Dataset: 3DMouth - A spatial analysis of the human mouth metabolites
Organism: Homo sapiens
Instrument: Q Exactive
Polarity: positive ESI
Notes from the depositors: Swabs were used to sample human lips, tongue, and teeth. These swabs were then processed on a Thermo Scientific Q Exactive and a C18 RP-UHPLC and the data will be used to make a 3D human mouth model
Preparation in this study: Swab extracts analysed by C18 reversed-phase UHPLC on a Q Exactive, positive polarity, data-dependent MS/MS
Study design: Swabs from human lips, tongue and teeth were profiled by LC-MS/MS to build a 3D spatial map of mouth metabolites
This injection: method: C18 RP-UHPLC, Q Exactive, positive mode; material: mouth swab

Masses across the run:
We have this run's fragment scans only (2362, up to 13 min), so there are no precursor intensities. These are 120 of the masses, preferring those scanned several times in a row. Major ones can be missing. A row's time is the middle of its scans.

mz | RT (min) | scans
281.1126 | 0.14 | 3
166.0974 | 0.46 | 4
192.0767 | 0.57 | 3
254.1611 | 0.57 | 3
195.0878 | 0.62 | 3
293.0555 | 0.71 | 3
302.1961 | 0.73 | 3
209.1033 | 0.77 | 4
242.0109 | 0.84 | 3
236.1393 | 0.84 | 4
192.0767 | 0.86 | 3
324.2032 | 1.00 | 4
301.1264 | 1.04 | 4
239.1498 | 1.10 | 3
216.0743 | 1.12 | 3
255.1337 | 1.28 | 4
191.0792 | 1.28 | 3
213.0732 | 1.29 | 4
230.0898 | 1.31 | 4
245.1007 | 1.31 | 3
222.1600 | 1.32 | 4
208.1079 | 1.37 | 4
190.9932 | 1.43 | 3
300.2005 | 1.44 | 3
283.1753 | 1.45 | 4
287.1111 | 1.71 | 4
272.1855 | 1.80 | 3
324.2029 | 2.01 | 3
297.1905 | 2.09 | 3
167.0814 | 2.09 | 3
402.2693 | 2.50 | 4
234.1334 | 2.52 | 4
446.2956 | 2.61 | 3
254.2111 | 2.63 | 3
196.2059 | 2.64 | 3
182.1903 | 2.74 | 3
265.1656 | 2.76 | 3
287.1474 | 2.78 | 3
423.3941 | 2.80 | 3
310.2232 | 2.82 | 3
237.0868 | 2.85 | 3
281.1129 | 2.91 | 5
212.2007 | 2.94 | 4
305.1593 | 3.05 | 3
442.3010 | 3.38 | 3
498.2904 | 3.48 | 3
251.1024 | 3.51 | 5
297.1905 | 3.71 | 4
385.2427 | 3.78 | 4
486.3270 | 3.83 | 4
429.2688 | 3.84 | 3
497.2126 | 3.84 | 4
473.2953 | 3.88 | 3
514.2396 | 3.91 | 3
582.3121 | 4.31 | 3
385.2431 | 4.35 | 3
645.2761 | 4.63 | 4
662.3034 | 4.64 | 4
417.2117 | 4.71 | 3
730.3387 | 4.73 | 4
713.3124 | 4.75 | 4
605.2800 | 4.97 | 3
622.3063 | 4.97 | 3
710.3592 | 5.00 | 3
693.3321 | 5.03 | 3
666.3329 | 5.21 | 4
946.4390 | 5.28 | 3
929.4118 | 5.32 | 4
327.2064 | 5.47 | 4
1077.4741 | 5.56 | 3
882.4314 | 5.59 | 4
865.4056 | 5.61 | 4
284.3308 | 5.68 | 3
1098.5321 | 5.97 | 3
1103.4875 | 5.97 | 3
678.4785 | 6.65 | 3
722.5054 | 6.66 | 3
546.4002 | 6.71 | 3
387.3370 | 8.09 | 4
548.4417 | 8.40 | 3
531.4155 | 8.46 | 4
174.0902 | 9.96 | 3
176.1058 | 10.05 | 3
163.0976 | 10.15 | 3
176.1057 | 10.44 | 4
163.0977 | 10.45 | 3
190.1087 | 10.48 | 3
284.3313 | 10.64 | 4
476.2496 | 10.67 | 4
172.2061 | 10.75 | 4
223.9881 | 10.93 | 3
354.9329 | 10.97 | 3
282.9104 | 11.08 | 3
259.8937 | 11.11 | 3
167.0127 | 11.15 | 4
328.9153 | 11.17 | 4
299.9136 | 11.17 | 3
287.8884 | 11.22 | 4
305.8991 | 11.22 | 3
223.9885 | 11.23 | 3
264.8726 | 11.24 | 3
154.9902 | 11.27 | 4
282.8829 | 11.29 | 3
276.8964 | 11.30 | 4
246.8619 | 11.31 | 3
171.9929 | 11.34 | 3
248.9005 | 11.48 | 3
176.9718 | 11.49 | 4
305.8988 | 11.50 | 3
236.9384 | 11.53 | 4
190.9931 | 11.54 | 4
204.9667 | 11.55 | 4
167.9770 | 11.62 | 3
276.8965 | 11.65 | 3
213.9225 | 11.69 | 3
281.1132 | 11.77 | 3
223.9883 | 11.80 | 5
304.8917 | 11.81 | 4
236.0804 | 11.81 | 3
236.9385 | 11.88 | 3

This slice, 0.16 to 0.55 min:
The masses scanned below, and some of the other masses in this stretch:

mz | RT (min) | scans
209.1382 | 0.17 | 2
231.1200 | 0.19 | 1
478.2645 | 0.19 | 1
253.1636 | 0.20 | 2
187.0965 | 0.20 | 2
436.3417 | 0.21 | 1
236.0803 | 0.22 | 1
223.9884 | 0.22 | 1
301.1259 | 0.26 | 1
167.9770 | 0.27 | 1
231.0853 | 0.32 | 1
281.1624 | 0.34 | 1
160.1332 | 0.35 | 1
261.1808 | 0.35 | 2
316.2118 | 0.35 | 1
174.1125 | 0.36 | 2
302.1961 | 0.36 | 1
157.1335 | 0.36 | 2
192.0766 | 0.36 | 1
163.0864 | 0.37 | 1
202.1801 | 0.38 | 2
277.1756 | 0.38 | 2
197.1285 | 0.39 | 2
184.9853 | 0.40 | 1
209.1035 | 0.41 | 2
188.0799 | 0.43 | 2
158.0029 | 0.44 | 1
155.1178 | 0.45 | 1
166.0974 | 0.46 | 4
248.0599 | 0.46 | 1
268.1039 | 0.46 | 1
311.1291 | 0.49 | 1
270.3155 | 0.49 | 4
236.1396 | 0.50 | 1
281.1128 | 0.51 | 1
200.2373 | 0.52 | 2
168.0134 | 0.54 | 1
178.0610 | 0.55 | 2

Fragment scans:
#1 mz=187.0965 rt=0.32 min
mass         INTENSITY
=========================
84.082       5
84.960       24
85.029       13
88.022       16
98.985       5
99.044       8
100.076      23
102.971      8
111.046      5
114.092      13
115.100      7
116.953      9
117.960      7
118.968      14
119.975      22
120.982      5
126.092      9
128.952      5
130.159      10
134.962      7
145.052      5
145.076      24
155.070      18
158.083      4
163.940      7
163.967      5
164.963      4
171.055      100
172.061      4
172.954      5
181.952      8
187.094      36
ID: The ion is C9H15O4+. This scan alone may not settle the call. Some main peaks are unassigned, so the spectrum may be mixed.

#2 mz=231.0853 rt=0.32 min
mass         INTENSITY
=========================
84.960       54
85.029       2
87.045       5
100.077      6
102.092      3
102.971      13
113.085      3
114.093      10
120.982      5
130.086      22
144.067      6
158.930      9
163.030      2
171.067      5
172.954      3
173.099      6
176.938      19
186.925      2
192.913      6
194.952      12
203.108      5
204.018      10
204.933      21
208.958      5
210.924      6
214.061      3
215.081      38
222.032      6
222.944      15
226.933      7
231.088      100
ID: Ion formula probably C9H12N4NaO2+. This ion alone may not settle the call.

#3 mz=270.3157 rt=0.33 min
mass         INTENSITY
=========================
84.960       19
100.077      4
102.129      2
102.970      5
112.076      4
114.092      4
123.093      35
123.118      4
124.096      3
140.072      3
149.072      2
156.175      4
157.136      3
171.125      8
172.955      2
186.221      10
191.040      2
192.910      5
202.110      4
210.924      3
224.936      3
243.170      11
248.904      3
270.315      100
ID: The ion is C18H40N+.

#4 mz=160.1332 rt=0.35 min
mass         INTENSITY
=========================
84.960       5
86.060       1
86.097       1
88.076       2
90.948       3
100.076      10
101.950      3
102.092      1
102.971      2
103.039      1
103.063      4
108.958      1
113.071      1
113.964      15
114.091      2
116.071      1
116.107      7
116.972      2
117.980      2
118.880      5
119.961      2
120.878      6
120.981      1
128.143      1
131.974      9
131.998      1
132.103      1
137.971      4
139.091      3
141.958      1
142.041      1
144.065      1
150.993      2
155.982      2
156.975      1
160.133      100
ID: The ion is C8H18NO2+.

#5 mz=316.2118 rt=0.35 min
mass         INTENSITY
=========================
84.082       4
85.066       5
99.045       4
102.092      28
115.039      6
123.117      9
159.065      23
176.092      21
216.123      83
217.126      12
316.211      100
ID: [M+H]+ of C16H29NO5; best candidate, uncertain: COC(=O)CCC(=O)OCCN1C(C)(C)CC(O)CC1(C)C.
Candidates for C16H29NO5 [M+H]+, with the chance of each:
COC(=O)CCC(=O)OCCN1C(C)(C)CC(O)CC1(C)C (0.65)
C=C(CC(=O)OC)OOCCN1C(C)(C)CC(O)CC1(C)C (0.06)
COC(=O)CCC(=O)OCCN1C(C)(C)CCC(O)C1(C)C (0.03)
not listed (0.26)
Annotated peaks:
m/z 84.082 C5H10N+
m/z 85.066 C5H9O+
m/z 99.045 C5H7O2+
m/z 102.092 C5H12NO+
m/z 115.039 C5H7O3+
m/z 123.117 C9H15+
m/z 159.065 C7H11O4+
m/z 176.092 C7H14NO4+
m/z 216.123 C10H18NO4+
m/z 316.211 C16H30NO5+ (precursor)

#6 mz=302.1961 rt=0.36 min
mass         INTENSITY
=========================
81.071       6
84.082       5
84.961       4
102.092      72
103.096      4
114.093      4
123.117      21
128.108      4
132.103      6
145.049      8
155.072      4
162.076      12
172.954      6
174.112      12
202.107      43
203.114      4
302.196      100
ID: [M+H]+ of C15H27NO5; best candidate, uncertain: CC1(C)CC(O)CC(C)(C)N1CCOC(=O)CCC(=O)O.
Candidates for C15H27NO5 [M+H]+, with the chance of each:
CC1(C)CC(O)CC(C)(C)N1CCOC(=O)CCC(=O)O (0.50)
not listed (0.50)
Annotated peaks:
m/z 81.071 C6H9+
m/z 84.082 C5H10N+
m/z 102.092 C5H12NO+
m/z 114.093 C6H12NO+
m/z 123.117 C9H15+
m/z 128.108 C7H14NO+
m/z 132.103 C6H14NO2+
m/z 145.049 C6H9O4+
m/z 162.076 C6H12NO4+
m/z 174.112 C8H16NO3+
m/z 202.107 C9H16NO4+
m/z 302.196 C15H28NO5+ (precursor)

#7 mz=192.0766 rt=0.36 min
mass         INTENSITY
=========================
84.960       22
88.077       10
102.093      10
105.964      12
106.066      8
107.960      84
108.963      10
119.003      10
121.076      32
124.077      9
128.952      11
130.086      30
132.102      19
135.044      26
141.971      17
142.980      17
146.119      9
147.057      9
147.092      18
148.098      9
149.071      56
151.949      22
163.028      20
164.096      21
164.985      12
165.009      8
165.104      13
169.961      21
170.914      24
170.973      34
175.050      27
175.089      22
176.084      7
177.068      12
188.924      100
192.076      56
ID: The ion is C9H10N3O2+. This scan alone may not settle the call. Some main peaks are unassigned, so the spectrum may be mixed.

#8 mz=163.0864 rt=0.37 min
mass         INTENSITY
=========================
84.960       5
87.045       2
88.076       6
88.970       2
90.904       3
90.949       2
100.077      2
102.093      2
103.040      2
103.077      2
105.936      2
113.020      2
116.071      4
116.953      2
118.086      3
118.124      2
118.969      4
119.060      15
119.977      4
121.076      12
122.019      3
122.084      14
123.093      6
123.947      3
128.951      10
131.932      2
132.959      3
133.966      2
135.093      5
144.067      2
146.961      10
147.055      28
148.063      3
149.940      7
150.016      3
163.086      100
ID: Likely formula C9H10N2O ([M+H]+, ion C9H11N2O+).
Annotated peaks:
m/z 119.060 C7H7N2+ loss of C2H4O
m/z 121.076 C7H9N2+ loss of C2H2O
m/z 135.093 C8H11N2+ loss of CO
m/z 147.055 C8H7N2O+ loss of CH4
m/z 163.086 C9H11N2O+ (precursor)

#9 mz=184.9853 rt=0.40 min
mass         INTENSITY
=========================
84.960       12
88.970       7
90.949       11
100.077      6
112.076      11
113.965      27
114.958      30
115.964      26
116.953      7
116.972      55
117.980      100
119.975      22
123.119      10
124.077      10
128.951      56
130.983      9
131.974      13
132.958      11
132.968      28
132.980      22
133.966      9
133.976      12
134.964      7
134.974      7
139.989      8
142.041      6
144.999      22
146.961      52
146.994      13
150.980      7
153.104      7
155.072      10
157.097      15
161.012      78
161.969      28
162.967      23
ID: Reads as inorganic or metal-containing ion.

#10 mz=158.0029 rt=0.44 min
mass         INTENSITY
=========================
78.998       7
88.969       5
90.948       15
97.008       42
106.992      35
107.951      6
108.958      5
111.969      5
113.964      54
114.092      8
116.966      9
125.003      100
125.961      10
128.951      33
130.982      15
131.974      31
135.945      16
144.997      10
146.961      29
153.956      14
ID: Reads as inorganic or metal-containing ion.

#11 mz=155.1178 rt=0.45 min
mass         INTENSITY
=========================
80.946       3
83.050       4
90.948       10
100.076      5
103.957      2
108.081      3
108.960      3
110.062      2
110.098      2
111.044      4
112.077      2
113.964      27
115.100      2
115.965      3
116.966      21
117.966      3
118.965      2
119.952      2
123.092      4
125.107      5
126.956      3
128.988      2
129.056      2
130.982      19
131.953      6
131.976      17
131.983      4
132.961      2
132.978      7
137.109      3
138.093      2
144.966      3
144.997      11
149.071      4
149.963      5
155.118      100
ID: Likely formula C8H14N2O ([M+H]+, ion C8H15N2O+).

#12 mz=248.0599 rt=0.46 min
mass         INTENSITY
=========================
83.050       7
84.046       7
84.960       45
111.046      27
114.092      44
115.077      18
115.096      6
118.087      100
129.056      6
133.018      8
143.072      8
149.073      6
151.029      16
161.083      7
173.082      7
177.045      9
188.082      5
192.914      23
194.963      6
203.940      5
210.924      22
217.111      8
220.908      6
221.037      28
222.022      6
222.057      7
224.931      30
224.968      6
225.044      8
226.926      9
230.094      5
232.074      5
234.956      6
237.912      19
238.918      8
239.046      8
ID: Low-mass fragments fit 118.087 C5H12NO2+, 84.046 C4H6NO+. No formula scored well. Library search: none.

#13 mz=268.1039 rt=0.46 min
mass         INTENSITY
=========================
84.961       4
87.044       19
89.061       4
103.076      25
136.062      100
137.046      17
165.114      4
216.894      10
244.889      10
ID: Likely formula C10H13N5O4 ([M+H]+, ion C10H14N5O4+). Likely class: Purine nucleosides.
Candidates for C10H13N5O4 [M+H]+, with the chance of each:
Adenosine, Nc1ncnc2c1ncn2C1OC(CO)C(O)C1O (0.30)
not listed (0.70)
Annotated peaks:
m/z 87.044 C4H7O2+
m/z 89.061 C4H9O2+
m/z 103.076 C5H11O2+
m/z 136.062 C5H6N5+
m/z 137.046 C5H5N4O+
m/z 165.114 C8H13N4+

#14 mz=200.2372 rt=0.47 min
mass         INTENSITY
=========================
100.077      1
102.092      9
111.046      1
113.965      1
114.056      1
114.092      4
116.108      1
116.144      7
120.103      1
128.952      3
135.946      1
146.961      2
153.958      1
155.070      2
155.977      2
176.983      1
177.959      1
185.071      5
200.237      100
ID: Ion formula probably C13H30N+.

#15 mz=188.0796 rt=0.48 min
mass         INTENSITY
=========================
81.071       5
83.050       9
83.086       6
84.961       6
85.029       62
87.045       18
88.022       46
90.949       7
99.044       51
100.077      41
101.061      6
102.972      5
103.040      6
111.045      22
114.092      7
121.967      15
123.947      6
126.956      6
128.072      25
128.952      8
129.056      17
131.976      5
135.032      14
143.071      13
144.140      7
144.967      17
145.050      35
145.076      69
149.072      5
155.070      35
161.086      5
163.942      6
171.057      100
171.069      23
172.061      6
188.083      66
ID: Low-mass fragments fit 83.086 C6H11+, 81.071 C6H9+. No formula scored well. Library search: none.

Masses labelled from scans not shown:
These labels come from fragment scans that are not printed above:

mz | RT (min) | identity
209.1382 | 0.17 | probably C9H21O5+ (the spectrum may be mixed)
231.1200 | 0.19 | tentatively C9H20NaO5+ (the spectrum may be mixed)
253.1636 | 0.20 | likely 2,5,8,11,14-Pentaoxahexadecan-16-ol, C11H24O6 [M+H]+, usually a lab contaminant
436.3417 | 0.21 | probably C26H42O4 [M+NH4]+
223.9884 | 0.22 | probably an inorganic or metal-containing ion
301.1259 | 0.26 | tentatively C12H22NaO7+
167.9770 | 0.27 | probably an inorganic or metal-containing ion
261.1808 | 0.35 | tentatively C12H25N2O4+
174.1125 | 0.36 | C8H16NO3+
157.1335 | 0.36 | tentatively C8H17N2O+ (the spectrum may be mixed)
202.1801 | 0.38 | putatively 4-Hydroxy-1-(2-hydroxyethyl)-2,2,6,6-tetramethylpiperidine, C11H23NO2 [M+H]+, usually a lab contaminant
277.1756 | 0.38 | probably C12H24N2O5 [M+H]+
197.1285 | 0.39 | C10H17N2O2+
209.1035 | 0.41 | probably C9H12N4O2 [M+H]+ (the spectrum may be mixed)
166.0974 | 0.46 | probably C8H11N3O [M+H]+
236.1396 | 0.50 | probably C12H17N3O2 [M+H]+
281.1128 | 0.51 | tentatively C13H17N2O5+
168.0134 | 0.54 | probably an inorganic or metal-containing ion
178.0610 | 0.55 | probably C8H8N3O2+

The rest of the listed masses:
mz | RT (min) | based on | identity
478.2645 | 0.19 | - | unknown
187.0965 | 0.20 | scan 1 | probably C9H15O4+ (the spectrum may be mixed)
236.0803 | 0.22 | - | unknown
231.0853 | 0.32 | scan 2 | tentatively C9H12N4NaO2+
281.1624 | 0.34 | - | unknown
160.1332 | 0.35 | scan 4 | probably C8H18NO2+
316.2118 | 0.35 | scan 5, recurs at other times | tentatively COC(=O)CCC(=O)OCCN1C(C)(C)CC(O)CC1(C)C, C16H29NO5 [M+H]+, usually a lab contaminant (perhaps background, or a peak's tail)
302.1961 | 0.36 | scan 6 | tentatively CC1(C)CC(O)CC(C)(C)N1CCOC(=O)CCC(=O)O, C15H27NO5 [M+H]+, usually a lab contaminant
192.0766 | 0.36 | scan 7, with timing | probably [M+H-NH3]+ of the molecule that gives 209.1035 (C9H12N4O2)
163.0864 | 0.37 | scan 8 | probably C9H10N2O [M+H]+
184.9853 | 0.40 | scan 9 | probably an inorganic or metal-containing ion
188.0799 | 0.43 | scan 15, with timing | probably [M+Na]+ of the molecule that gives 166.0974 (C8H11N3O)
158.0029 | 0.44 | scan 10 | probably an inorganic or metal-containing ion
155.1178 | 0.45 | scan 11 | probably C8H14N2O [M+H]+
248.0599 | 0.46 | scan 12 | unknown
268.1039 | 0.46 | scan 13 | probably C10H13N5O4 [M+H]+
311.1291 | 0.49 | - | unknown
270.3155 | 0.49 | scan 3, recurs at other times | probably C18H40N+ (perhaps background, or a peak's tail)
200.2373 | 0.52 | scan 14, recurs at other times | tentatively C13H30N+ (perhaps background, or a peak's tail)

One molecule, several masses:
- At 0.41 min, 2 masses probably come from one molecule, C9H12N4O2: 209.1035 [M+H]+ and 192.0766 [M+H-NH3]+.
- At 0.46 min, 2 masses probably come from one molecule, C8H11N3O: 166.0974 [M+H]+ and 188.0799 [M+Na]+.